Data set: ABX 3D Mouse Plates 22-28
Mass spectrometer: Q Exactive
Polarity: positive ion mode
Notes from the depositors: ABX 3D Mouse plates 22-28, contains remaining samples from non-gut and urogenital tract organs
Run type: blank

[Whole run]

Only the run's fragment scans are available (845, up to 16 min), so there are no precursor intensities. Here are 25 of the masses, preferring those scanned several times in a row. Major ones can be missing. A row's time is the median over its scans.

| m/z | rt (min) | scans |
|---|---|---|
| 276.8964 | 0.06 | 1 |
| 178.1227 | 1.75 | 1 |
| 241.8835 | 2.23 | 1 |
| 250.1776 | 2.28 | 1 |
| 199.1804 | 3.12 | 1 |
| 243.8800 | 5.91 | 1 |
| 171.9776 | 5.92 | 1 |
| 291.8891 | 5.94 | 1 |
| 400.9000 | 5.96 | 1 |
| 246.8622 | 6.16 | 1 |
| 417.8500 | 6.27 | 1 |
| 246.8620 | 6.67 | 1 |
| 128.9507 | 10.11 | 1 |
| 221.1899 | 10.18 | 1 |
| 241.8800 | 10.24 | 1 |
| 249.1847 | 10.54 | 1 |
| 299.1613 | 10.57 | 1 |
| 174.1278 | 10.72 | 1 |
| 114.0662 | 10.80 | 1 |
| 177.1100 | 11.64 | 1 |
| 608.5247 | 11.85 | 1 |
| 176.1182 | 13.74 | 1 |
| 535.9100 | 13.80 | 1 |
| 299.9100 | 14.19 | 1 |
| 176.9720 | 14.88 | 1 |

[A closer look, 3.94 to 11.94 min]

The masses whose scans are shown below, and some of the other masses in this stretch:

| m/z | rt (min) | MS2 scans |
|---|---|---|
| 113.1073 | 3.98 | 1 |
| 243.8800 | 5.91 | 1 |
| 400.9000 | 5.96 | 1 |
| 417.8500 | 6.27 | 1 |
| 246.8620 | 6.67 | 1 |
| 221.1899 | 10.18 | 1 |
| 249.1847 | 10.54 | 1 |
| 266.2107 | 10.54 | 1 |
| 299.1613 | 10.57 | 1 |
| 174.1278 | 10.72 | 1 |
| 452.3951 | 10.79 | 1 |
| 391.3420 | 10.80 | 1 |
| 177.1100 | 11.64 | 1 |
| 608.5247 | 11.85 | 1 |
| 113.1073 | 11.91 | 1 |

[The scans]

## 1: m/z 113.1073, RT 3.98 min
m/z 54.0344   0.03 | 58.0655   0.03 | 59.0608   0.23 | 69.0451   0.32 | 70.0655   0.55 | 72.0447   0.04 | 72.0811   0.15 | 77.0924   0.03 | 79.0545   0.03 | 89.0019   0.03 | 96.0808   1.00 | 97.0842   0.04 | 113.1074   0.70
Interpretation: Ion C6H13N2+, likely [M+H]+ of C6H12N2; structure open. Confidence 0.96.
Assigned peaks: 59.0608: C2H7N2+ (loss of C4H6); 69.0451: C3H5N2+ (loss of C3H8); 70.0655: C4H8N+ (loss of C2H5N); 72.0811: C4H10N+ (loss of C2H3N); 96.0808: C6H10N+ (loss of NH3); 113.1074: C6H13N2+ precursor

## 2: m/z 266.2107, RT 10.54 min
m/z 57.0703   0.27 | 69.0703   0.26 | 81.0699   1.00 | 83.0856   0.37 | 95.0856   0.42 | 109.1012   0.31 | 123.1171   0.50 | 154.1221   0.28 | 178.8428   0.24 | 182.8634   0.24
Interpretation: The ion is C16H28NO2+. Confidence 0.97.
Assigned peaks: 57.0703: C4H9+; 69.0703: C5H9+; 81.0699: C6H9+; 83.0856: C6H11+; 95.0856: C7H11+; 109.1012: C8H13+; 123.1171: C9H15+; 154.1221: C9H16NO+

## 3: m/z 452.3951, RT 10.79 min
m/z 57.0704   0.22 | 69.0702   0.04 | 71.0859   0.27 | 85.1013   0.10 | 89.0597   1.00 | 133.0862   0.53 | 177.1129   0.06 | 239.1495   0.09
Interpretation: Ion C24H54NO6+, likely [M+NH4]+ of C24H50O6; structure open. Confidence 0.97.
Assigned peaks: 57.0704: C4H9+; 69.0702: C5H9+; 71.0859: C5H11+; 85.1013: C6H13+; 239.1495: C10H23O6+
Possible structures for C24H50O6 [M+NH4]+ (probability): 0.54 CCCCCCCCCCCCCCOCCOCCOCCOCCOCCO; 0.46 none of these

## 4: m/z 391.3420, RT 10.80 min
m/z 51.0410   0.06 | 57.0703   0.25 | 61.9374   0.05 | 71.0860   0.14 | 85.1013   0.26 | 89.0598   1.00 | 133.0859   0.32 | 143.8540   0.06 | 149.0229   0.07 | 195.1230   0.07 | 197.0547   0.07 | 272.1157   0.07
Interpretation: Ion C22H47O5+, likely [M+H]+ of C22H46O5; structure open. Confidence 0.97. Likely class: Organooxygen compounds.
Assigned peaks: 57.0703: C4H9+; 71.0860: C5H11+; 85.1013: C6H13+; 195.1230: C8H19O5+
Possible structures for C22H46O5 [M+H]+ (probability): 0.53 2-[2-[2-(2-tetradecoxyethoxy)ethoxy]ethoxy]ethanol, CCCCCCCCCCCCCCOCCOCCOCCOCCO; 0.47 none of these

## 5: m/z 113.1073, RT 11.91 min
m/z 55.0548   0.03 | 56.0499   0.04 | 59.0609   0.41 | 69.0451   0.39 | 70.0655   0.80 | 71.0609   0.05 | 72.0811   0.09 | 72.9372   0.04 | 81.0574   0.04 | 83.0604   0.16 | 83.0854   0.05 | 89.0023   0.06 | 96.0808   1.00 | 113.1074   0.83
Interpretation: Ion C6H13N2+, likely [M+H]+ of C6H12N2; structure open. Confidence 0.96.
Assigned peaks: 59.0609: C2H7N2+ (loss of C4H6); 69.0451: C3H5N2+ (loss of C3H8); 70.0655: C4H8N+ (loss of C2H5N); 71.0609: C3H7N2+ (loss of C3H6); 72.0811: C4H10N+ (loss of C2H3N); 83.0604: C4H7N2+ (loss of C2H6); 96.0808: C6H10N+ (loss of NH3); 113.1074: C6H13N2+ precursor

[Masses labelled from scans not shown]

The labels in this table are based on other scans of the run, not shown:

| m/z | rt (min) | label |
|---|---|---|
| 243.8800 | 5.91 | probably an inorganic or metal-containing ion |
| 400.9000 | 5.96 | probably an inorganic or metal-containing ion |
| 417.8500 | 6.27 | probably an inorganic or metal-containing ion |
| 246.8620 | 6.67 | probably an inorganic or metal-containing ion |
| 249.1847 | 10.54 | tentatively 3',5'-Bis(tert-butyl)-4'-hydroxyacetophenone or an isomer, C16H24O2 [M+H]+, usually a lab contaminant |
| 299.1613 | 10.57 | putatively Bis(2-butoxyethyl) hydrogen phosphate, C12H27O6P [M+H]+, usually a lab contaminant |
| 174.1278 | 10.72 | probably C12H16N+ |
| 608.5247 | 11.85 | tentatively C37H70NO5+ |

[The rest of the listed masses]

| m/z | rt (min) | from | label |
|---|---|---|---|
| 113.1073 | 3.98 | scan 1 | probably C6H12N2 [M+H]+ |
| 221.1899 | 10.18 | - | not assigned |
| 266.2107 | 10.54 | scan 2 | C16H28NO2+ |
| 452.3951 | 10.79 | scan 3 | probably C24H50O6 [M+NH4]+ |
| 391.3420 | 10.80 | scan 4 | probably C22H46O5 [M+H]+ |
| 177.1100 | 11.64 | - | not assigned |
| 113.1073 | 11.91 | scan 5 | probably C6H12N2 [M+H]+ |